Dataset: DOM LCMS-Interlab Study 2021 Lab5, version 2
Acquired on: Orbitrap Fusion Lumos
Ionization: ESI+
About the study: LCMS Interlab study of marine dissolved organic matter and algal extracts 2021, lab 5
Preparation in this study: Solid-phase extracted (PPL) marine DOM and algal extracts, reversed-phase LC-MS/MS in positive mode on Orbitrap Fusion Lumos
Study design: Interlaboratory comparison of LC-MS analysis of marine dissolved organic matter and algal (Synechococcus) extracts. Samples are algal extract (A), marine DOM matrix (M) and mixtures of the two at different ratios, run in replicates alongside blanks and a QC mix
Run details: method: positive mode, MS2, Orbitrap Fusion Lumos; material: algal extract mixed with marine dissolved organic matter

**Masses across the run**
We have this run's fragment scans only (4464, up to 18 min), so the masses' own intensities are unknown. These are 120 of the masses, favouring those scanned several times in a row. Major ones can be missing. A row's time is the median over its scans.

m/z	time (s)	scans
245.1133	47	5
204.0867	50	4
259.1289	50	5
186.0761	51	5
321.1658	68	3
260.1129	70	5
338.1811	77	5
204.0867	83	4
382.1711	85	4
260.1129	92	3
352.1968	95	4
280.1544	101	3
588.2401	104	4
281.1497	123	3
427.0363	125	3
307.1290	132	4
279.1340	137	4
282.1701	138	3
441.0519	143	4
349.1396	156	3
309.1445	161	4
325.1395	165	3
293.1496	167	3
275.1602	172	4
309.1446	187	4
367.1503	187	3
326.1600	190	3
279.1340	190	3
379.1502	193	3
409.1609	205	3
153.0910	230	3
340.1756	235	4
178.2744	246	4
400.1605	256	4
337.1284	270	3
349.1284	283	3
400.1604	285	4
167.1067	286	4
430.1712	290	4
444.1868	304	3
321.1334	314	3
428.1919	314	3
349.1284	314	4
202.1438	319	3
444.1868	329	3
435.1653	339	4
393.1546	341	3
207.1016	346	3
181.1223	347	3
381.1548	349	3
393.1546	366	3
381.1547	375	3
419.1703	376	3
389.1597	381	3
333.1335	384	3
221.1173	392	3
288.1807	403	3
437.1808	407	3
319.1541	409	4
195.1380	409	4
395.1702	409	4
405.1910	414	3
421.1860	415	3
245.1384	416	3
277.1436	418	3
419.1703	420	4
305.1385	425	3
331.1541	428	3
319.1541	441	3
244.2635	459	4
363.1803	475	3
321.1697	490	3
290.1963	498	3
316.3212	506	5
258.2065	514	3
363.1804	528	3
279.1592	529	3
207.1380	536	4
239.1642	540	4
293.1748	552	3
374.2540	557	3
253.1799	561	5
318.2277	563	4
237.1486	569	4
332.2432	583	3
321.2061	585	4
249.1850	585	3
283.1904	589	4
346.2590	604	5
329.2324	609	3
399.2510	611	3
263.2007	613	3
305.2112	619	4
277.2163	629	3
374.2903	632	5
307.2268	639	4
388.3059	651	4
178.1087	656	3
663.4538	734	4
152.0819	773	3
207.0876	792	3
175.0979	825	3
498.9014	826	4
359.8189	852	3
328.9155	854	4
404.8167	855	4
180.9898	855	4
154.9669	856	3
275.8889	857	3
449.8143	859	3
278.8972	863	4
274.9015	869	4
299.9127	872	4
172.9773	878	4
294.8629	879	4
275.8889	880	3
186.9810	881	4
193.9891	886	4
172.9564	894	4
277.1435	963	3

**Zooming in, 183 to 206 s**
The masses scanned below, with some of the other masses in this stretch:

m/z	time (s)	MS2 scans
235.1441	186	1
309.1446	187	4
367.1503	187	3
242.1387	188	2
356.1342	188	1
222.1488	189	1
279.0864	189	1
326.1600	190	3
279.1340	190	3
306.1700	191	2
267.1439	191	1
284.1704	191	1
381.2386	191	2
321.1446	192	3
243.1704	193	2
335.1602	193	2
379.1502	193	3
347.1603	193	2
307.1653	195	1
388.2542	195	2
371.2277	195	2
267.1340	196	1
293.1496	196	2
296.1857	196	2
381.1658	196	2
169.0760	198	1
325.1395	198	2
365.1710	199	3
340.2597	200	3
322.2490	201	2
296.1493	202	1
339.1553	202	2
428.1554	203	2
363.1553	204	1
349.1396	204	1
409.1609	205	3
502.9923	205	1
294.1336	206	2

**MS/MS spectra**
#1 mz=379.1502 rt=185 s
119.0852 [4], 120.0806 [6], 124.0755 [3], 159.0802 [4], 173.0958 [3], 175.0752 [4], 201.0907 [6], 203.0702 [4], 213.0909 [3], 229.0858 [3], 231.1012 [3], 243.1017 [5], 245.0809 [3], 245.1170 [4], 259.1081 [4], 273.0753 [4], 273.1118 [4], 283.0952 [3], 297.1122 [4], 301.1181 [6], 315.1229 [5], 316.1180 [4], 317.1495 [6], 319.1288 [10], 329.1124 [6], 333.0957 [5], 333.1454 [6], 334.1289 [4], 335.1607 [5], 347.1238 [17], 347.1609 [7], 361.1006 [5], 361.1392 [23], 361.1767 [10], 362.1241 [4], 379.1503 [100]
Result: Ion formula C18H23N2O7+; adduct and structure open. This scan alone may not settle the call. (p = 0.96).
Peak assignments:
- 119.0852 = C9H11+
- 120.0806 = C8H10N+
- 124.0755 = C7H10NO+
- 159.0802 = C11H11O+
- 173.0958 = C12H13O+
- 175.0752 = C11H11O2+
- 201.0907 = C13H13O2+
- 203.0702 = C12H11O3+
- 213.0909 = C14H13O2+
- 229.0858 = C14H13O3+
- 231.1012 = C14H15O3+
- 243.1017 = C15H15O3+
- 245.0809 = C14H13O4+
- 245.1170 = C15H17O3+
- 259.1081 = C14H15N2O3+
- 273.0753 = C15H13O5+
- 273.1118 = C16H17O4+
- 283.0952 = C17H15O4+
- 301.1181 = C16H17N2O4+
- 316.1180 = C17H18NO5+
- 317.1495 = C17H21N2O4+
- 319.1288 = C16H19N2O5+
- 329.1124 = C17H17N2O5+
- 333.0957 = C17H17O7+
- 334.1289 = C17H20NO6+
- 347.1238 = C17H19N2O6+
- 361.1392 = C18H21N2O6+
- 379.1503 = precursor

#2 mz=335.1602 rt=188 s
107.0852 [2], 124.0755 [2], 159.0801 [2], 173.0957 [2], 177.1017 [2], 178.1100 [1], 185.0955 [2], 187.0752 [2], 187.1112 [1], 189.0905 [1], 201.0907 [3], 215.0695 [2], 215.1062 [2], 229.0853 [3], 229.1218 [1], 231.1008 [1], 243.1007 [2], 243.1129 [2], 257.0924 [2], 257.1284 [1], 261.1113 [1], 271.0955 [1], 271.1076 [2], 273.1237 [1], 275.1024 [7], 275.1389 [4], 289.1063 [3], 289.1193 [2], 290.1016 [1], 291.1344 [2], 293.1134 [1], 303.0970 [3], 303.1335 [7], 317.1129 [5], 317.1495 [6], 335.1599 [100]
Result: Ion formula C17H23N2O5+; adduct and structure open. (p = 0.97).
Peak assignments:
- 107.0852 = C8H11+
- 124.0755 = C7H10NO+
- 159.0801 = C11H11O+
- 173.0957 = C12H13O+
- 177.1017 = C10H13N2O+
- 178.1100 = C10H14N2O+•
- 185.0955 = C13H13O+
- 187.0752 = C12H11O2+
- 187.1112 = C13H15O+
- 189.0905 = C12H13O2+
- 201.0907 = C13H13O2+
- 215.0695 = C13H11O3+
- 215.1062 = C14H15O2+
- 229.0853 = C14H13O3+
- 229.1218 = C15H17O2+
- 231.1008 = C14H15O3+
- 243.1007 = C15H15O3+
- 243.1129 = C14H15N2O2+
- 257.0924 = C14H13N2O3+
- 257.1284 = C15H17N2O2+
- 261.1113 = C15H17O4+
- 271.0955 = C16H15O4+
- 271.1076 = C15H15N2O3+
- 273.1237 = C15H17N2O3+
- 275.1024 = C14H15N2O4+
- 275.1389 = C15H19N2O3+
- 289.1063 = C16H17O5+
- 290.1016 = C15H16NO5+
- 291.1344 = C15H19N2O4+
- 293.1134 = C14H17N2O5+
- 303.1335 = C16H19N2O4+
- 317.1495 = C17H21N2O4+
- 335.1599 = precursor

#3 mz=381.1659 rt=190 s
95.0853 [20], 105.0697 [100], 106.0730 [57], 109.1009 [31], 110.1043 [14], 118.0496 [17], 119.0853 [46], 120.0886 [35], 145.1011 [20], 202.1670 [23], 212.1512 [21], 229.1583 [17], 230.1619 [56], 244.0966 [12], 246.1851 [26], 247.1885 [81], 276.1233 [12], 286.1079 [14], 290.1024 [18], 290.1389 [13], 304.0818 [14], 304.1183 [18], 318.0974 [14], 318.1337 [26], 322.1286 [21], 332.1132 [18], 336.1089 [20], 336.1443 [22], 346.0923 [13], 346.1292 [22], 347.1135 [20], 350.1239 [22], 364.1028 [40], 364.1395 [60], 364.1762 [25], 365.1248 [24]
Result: Ion formula probably C18H25N2O7+. (p = 0.53).
Peak assignments:
- 95.0853 = C7H11+
- 105.0697 = C8H9+
- 109.1009 = C8H13+
- 118.0496 = C4H8NO3+
- 119.0853 = C9H11+
- 145.1011 = C11H13+
- 229.1583 = C16H21O+
- 244.0966 = C14H14NO3+
- 246.1851 = C16H24NO+
- 276.1233 = C15H18NO4+
- 286.1079 = C16H16NO4+
- 290.1024 = C15H16NO5+
- 290.1389 = C16H20NO4+
- 304.0818 = C15H14NO6+
- 304.1183 = C16H18NO5+
- 318.0974 = C16H16NO6+
- 318.1337 = C17H20NO5+
- 322.1286 = C16H20NO6+
- 332.1132 = C17H18NO6+
- 336.1443 = C17H22NO6+
- 350.1239 = C17H20NO7+
- 364.1395 = C18H22NO7+

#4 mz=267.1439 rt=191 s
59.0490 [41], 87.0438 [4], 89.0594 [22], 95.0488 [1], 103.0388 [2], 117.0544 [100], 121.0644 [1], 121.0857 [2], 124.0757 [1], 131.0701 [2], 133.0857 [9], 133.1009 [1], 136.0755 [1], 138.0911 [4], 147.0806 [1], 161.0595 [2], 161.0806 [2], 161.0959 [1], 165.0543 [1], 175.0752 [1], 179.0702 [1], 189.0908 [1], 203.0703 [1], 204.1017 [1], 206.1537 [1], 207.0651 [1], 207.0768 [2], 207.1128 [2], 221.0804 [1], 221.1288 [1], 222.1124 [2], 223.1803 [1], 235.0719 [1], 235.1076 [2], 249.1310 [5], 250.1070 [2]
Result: Ion C11H23O7+, likely [M+H]+ of C11H22O7; structure open. (p = 0.95). Class: Carboxylic acids and derivatives.
Ranked candidates for C11H22O7 [M+H]+:
- COC(=O)COCCOCCOCCOCCO (22%)
- not listed (78%)
Peak assignments:
- 59.0490 = C3H7O+
- 89.0594 = C4H9O2+
- 117.0544 = C5H9O3+
- 133.0857 = C6H13O3+

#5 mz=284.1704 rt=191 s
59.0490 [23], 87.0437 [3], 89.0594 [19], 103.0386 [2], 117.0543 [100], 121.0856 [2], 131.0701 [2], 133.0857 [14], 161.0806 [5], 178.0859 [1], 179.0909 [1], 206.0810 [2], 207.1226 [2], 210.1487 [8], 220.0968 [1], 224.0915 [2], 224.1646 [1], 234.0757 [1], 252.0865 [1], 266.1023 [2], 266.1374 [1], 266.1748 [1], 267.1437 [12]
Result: Appears at about the same time as scan 4, and together they fit one molecule, C11H22O7, as [M+H]+ there and [M+NH4]+ here. [M+NH4]+ of C11H22O7; best candidate, uncertain: COC(=O)COCCOCCOCCOCCO. (p = 0.68). Class: Carboxylic acids and derivatives.
Ranked candidates for C11H22O7 [M+NH4]+:
- COC(=O)COCCOCCOCCOCCO (68%)
- not listed (32%)
Peak assignments:
- 59.0490 = C3H7O+
- 89.0594 = C4H9O2+
- 117.0543 = C5H9O3+
- 133.0857 = C6H13O3+
- 267.1437 = C11H23O7+

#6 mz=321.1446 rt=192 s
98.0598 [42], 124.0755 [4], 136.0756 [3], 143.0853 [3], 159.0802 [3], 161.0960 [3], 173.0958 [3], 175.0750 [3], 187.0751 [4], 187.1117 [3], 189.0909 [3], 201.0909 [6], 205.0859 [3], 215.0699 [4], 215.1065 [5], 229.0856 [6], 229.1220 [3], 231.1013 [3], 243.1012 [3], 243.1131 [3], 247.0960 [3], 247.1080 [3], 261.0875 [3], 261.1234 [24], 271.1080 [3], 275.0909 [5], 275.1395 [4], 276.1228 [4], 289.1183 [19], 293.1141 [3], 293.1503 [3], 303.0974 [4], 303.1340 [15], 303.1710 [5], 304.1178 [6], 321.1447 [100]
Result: Ion formula C16H21N2O5+; adduct and structure open. (p = 0.99).
Peak assignments:
- 98.0598 = C5H8NO+
- 124.0755 = C7H10NO+
- 136.0756 = C8H10NO+
- 143.0853 = C11H11+
- 159.0802 = C11H11O+
- 161.0960 = C11H13O+
- 173.0958 = C12H13O+
- 175.0750 = C11H11O2+
- 187.0751 = C12H11O2+
- 187.1117 = C13H15O+
- 189.0909 = C12H13O2+
- 201.0909 = C13H13O2+
- 205.0859 = C12H13O3+
- 215.0699 = C13H11O3+
- 215.1065 = C14H15O2+
- 229.0856 = C14H13O3+
- 229.1220 = C15H17O2+
- 231.1013 = C14H15O3+
- 243.1012 = C15H15O3+
- 243.1131 = C14H15N2O2+
- 247.0960 = C14H15O4+
- 247.1080 = C13H15N2O3+
- 261.0875 = C13H13N2O4+
- 261.1234 = C14H17N2O3+
- 271.1080 = C15H15N2O3+
- 275.0909 = C15H15O5+
- 275.1395 = C15H19N2O3+
- 276.1228 = C15H18NO4+
- 289.1183 = C15H17N2O4+
- 303.1340 = C16H19N2O4+
- 304.1178 = C16H18NO5+
- 321.1447 = precursor

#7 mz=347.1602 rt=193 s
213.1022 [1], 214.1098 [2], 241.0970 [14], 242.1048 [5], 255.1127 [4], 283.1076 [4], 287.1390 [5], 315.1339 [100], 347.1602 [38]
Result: Ion formula C18H23N2O5+; adduct and structure open. (p = 1.00).
Peak assignments:
- 241.0970 = C14H13N2O2+
- 283.1076 = C16H15N2O3+
- 287.1390 = C16H19N2O3+
- 315.1339 = C17H19N2O4+
- 347.1602 = precursor

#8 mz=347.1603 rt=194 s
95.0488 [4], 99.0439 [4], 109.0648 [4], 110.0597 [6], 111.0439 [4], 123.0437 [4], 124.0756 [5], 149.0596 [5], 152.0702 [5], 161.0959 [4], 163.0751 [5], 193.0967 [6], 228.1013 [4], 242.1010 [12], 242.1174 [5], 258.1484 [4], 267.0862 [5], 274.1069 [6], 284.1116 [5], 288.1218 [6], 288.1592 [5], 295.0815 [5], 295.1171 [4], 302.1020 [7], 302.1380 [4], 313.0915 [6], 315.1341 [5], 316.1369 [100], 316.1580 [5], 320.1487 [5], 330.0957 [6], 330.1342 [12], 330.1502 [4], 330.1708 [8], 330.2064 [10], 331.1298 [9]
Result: Ion formula C18H23N2O5+; adduct and structure open. This scan alone may not settle the call. Some main peaks are unassigned, so the spectrum may be mixed.

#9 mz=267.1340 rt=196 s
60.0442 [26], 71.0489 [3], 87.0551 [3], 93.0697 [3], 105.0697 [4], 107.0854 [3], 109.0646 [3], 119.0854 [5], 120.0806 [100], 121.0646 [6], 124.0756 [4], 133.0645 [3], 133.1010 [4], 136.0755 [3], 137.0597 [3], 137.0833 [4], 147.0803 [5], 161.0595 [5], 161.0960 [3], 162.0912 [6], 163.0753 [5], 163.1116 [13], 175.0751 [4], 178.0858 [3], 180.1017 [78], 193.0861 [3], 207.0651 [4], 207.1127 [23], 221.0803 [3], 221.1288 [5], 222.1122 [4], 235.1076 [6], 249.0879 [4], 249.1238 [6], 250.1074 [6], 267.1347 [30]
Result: Ion formula C13H19N2O4+; adduct and structure open. (p = 1.00). Class: Carboxylic acids and derivatives.
Peak assignments:
- 60.0442 = C2H6NO+
- 105.0697 = C8H9+
- 119.0854 = C9H11+
- 120.0806 = C8H10N+
- 121.0646 = C8H9O+
- 124.0756 = C7H10NO+
- 147.0803 = C10H11O+
- 161.0595 = C10H9O2+
- 162.0912 = C10H12NO+
- 163.0753 = C10H11O2+
- 163.1116 = C11H15O+
- 175.0751 = C11H11O2+
- 180.1017 = C10H14NO2+
- 207.1127 = C11H15N2O2+
- 221.1288 = C12H17N2O2+
- 222.1122 = C12H16NO3+
- 235.1076 = C12H15N2O3+
- 249.1238 = C13H17N2O3+
- 250.1074 = C13H16NO4+
- 267.1347 = precursor

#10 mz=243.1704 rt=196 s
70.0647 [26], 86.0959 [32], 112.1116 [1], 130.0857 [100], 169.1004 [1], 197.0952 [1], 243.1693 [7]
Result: Ion C12H23N2O3+, likely [M+H]+ of C12H22N2O3; structure open. (p = 0.98). Class: Carboxylic acids and derivatives.
Peak assignments:
- 70.0647 = C4H8N+
- 86.0959 = C5H12N+
- 130.0857 = C6H12NO2+
- 243.1693 = precursor

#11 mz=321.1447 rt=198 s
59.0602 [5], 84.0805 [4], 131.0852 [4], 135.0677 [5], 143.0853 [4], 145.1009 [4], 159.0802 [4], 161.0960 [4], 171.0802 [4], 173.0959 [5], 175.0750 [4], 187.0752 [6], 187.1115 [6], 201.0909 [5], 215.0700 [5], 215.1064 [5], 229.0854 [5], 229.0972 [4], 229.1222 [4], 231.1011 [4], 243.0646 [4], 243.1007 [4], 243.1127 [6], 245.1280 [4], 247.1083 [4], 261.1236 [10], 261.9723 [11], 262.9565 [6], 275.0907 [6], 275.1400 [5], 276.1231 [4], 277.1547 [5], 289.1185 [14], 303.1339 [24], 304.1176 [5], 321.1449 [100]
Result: Ion formula probably C16H21N2O5+. (p = 0.58).
Ranked candidates for C16H22N2O6 [M+H-H2O]+:
- Pyriferine b, C=C1CCC(OC)C(=O)C1=C(O)C1(C)NC(=O)CCC(N)C(=O)O1 (19%)
- not listed (81%)
Peak assignments:
- 59.0602 = C2H7N2+
- 84.0805 = C5H10N+
- 131.0852 = C10H11+
- 135.0677 = C8H9NO+•
- 143.0853 = C11H11+
- 145.1009 = C11H13+
- 159.0802 = C11H11O+
- 161.0960 = C11H13O+
- 171.0802 = C12H11O+
- 173.0959 = C12H13O+
- 175.0750 = C11H11O2+
- 187.0752 = C12H11O2+
- 187.1115 = C13H15O+
- 201.0909 = C13H13O2+
- 215.0700 = C13H11O3+
- 215.1064 = C14H15O2+
- 229.0854 = C14H13O3+
- 229.0972 = C13H13N2O2+
- 229.1222 = C15H17O2+
- 231.1011 = C14H15O3+
- 243.0646 = C14H11O4+
- 243.1007 = C15H15O3+
- 243.1127 = C14H15N2O2+
- 245.1280 = C14H17N2O2+
- 247.1083 = C13H15N2O3+
- 261.1236 = C14H17N2O3+
- 275.0907 = C15H15O5+
- 276.1231 = C15H18NO4+
- 277.1547 = C15H21N2O3+
- 289.1185 = C15H17N2O4+
- 303.1339 = C16H19N2O4+
- 304.1176 = C16H18NO5+
- 321.1449 = precursor

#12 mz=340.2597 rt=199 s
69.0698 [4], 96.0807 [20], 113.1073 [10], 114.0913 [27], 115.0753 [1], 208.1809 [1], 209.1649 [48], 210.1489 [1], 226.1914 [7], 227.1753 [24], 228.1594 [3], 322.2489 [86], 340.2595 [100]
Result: [M+H]+ of C18H33N3O3, probably O=C1CCCCCNC(=O)CCCCCNC(=O)CCCCCN1. (p = 0.75). Class: Lactams.
Ranked candidates for C18H33N3O3 [M+H]+:
- O=C1CCCCCNC(=O)CCCCCNC(=O)CCCCCN1 (75%)
- not listed (25%)
Peak assignments:
- 69.0698 = C5H9+
- 96.0807 = C6H10N+
- 113.1073 = C6H13N2+
- 114.0913 = C6H12NO+
- 209.1649 = C12H21N2O+
- 226.1914 = C12H24N3O+
- 227.1753 = C12H23N2O2+
- 322.2489 = C18H32N3O2+
- 340.2595 = precursor

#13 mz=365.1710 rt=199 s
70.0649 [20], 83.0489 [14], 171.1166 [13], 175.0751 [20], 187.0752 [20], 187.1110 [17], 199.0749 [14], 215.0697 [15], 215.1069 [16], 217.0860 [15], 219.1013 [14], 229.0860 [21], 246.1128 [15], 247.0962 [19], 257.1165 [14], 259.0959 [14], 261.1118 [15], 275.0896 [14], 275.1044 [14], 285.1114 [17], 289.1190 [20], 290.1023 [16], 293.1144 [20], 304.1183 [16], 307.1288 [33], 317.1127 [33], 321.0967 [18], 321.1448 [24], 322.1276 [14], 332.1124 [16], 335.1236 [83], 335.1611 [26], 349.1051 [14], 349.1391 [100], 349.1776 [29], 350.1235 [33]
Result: Ion formula C18H25N2O6+; adduct and structure open. This scan alone may not settle the call. (p = 0.95).
Peak assignments:
- 70.0649 = C4H8N+
- 83.0489 = C5H7O+
- 171.1166 = C13H15+
- 175.0751 = C11H11O2+
- 187.0752 = C12H11O2+
- 187.1110 = C13H15O+
- 199.0749 = C13H11O2+
- 215.0697 = C13H11O3+
- 215.1069 = C14H15O2+
- 217.0860 = C13H13O3+
- 219.1013 = C13H15O3+
- 229.0860 = C14H13O3+
- 246.1128 = C14H16NO3+
- 247.0962 = C14H15O4+
- 257.1165 = C16H17O3+
- 259.0959 = C15H15O4+
- 261.1118 = C15H17O4+
- 285.1114 = C17H17O4+
- 290.1023 = C15H16NO5+
- 304.1183 = C16H18NO5+
- 307.1288 = C15H19N2O5+
- 317.1127 = C16H17N2O5+
- 321.1448 = C16H21N2O5+
- 322.1276 = C16H20NO6+
- 335.1236 = C16H19N2O6+
- 349.1391 = C17H21N2O6+

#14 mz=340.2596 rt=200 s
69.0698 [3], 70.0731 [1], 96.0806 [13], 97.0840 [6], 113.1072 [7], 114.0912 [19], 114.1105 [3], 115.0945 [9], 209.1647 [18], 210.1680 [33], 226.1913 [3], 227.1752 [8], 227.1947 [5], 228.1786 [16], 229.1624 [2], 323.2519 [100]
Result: Ion formula C18H34N3O3+; adduct and structure open. This scan alone may not settle the call. Some main peaks are unassigned, so the spectrum may be mixed.

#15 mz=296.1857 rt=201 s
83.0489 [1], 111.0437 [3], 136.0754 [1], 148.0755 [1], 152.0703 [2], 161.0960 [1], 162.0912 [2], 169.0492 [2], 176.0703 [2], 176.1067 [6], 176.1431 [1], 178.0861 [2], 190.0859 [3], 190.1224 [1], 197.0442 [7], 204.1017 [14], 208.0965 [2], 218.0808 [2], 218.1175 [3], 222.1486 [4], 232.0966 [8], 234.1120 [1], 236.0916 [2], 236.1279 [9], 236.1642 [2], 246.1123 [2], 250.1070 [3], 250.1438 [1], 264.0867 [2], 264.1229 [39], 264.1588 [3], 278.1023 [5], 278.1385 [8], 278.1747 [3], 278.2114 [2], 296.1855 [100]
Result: Fragments with one fitting formula: 169.0492 C8H9O4+, 111.0437 C6H7O2+.

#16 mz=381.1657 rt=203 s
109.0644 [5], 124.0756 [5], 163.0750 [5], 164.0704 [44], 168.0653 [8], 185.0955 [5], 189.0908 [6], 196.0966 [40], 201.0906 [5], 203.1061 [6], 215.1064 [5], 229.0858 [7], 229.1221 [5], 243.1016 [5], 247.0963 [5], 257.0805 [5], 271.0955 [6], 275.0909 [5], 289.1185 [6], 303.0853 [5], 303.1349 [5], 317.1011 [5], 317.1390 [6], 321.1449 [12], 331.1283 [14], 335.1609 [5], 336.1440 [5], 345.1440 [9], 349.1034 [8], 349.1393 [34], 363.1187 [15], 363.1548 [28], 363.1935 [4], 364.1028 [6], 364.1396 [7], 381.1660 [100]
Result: Ion formula C18H25N2O7+; adduct and structure open. (p = 0.99).
Peak assignments:
- 109.0644 = C7H9O+
- 124.0756 = C7H10NO+
- 163.0750 = C10H11O2+
- 164.0704 = C9H10NO2+
- 168.0653 = C8H10NO3+
- 185.0955 = C13H13O+
- 189.0908 = C12H13O2+
- 196.0966 = C10H14NO3+
- 201.0906 = C13H13O2+
- 203.1061 = C13H15O2+
- 215.1064 = C14H15O2+
- 229.0858 = C14H13O3+
- 229.1221 = C15H17O2+
- 243.1016 = C15H15O3+
- 247.0963 = C14H15O4+
- 257.0805 = C15H13O4+
- 271.0955 = C16H15O4+
- 275.0909 = C15H15O5+
- 289.1185 = C15H17N2O4+
- 303.0853 = C16H15O6+
- 317.1011 = C17H17O6+
- 321.1449 = C16H21N2O5+
- 331.1283 = C17H19N2O5+
- 336.1440 = C17H22NO6+
- 345.1440 = C18H21N2O5+
- 349.1393 = C17H21N2O6+
- 363.1548 = C18H23N2O6+
- 364.1396 = C18H22NO7+
- 381.1660 = precursor

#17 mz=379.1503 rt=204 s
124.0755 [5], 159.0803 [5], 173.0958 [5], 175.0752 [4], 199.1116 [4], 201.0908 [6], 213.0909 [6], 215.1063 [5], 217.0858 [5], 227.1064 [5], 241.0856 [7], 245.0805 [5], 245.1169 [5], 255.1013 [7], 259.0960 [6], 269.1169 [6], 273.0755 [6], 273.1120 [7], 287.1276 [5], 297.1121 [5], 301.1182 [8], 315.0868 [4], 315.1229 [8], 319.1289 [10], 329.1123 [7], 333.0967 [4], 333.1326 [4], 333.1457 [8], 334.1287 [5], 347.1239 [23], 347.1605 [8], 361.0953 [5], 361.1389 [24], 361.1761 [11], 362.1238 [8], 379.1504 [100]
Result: Ion formula probably C18H23N2O7+. (p = 0.75).
Peak assignments:
- 124.0755 = C7H10NO+
- 159.0803 = C11H11O+
- 173.0958 = C12H13O+
- 175.0752 = C11H11O2+
- 199.1116 = C14H15O+
- 201.0908 = C13H13O2+
- 213.0909 = C14H13O2+
- 215.1063 = C14H15O2+
- 217.0858 = C13H13O3+
- 227.1064 = C15H15O2+
- 241.0856 = C15H13O3+
- 245.0805 = C14H13O4+
- 245.1169 = C15H17O3+
- 255.1013 = C16H15O3+
- 259.0960 = C15H15O4+
- 269.1169 = C17H17O3+
- 273.0755 = C15H13O5+
- 273.1120 = C16H17O4+
- 287.1276 = C17H19O4+
- 301.1182 = C16H17N2O4+
- 315.0868 = C17H15O6+
- 319.1289 = C16H19N2O5+
- 329.1123 = C17H17N2O5+
- 333.0967 = C17H17O7+
- 334.1287 = C17H20NO6+
- 347.1239 = C17H19N2O6+
- 361.1389 = C18H21N2O6+
- 362.1238 = C18H20NO7+
- 379.1504 = precursor

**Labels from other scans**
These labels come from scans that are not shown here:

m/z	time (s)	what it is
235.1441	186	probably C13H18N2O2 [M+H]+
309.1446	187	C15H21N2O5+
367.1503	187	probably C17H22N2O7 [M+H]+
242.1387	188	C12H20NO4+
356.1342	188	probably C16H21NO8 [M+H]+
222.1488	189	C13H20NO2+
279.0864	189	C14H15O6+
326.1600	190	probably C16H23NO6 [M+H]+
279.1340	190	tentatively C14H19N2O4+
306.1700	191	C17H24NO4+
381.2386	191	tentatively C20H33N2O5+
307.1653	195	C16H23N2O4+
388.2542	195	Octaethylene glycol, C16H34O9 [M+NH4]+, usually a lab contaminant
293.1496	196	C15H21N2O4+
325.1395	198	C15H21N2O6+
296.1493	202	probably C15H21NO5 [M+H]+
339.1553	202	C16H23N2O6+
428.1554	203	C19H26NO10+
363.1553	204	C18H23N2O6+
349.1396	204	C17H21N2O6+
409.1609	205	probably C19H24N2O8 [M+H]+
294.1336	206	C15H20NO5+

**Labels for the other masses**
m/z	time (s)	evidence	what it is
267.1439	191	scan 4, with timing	probably [M+H]+ of the molecule that gives 284.1704 (tentatively COC(=O)COCCOCCOCCOCCO), usually a lab contaminant
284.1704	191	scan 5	tentatively COC(=O)COCCOCCOCCOCCO, C11H22O7 [M+NH4]+, usually a lab contaminant
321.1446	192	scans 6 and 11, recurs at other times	C16H21N2O5+ (perhaps background, or a peak's tail)
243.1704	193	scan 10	probably C12H22N2O3 [M+H]+
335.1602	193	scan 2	C17H23N2O5+
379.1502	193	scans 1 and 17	probably C18H23N2O7+
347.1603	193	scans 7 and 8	C18H23N2O5+
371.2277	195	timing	probably [M+H]+ of the molecule that gives 388.2542 (Octaethylene glycol), usually a lab contaminant
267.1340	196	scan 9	C13H19N2O4+
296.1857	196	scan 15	unassigned
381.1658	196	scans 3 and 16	tentatively C18H25N2O7+
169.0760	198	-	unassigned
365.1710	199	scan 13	probably C18H25N2O6+
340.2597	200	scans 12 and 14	likely O=C1CCCCCNC(=O)CCCCCNC(=O)CCCCCN1, C18H33N3O3 [M+H]+, usually a lab contaminant
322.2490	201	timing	probably [M+H-H2O]+ of the molecule that gives 340.2597 (likely O=C1CCCCCNC(=O)CCCCCNC(=O)CCCCCN1), usually a lab contaminant
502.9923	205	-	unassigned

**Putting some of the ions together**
- At 191 s, 2 masses probably come from one molecule, tentatively COC(=O)COCCOCCOCCOCCO (C11H22O7), usually a lab contaminant: 284.1704 [M+NH4]+ and 267.1439 [M+H]+.
- At 195 s, 2 masses probably come from one molecule, Octaethylene glycol (C16H34O9), usually a lab contaminant: 388.2542 [M+NH4]+ and 371.2277 [M+H]+.
- At 200 s, 2 masses probably come from one molecule, likely O=C1CCCCCNC(=O)CCCCCNC(=O)CCCCCN1 (C18H33N3O3), usually a lab contaminant: 340.2597 [M+H]+ and 322.2490 [M+H-H2O]+.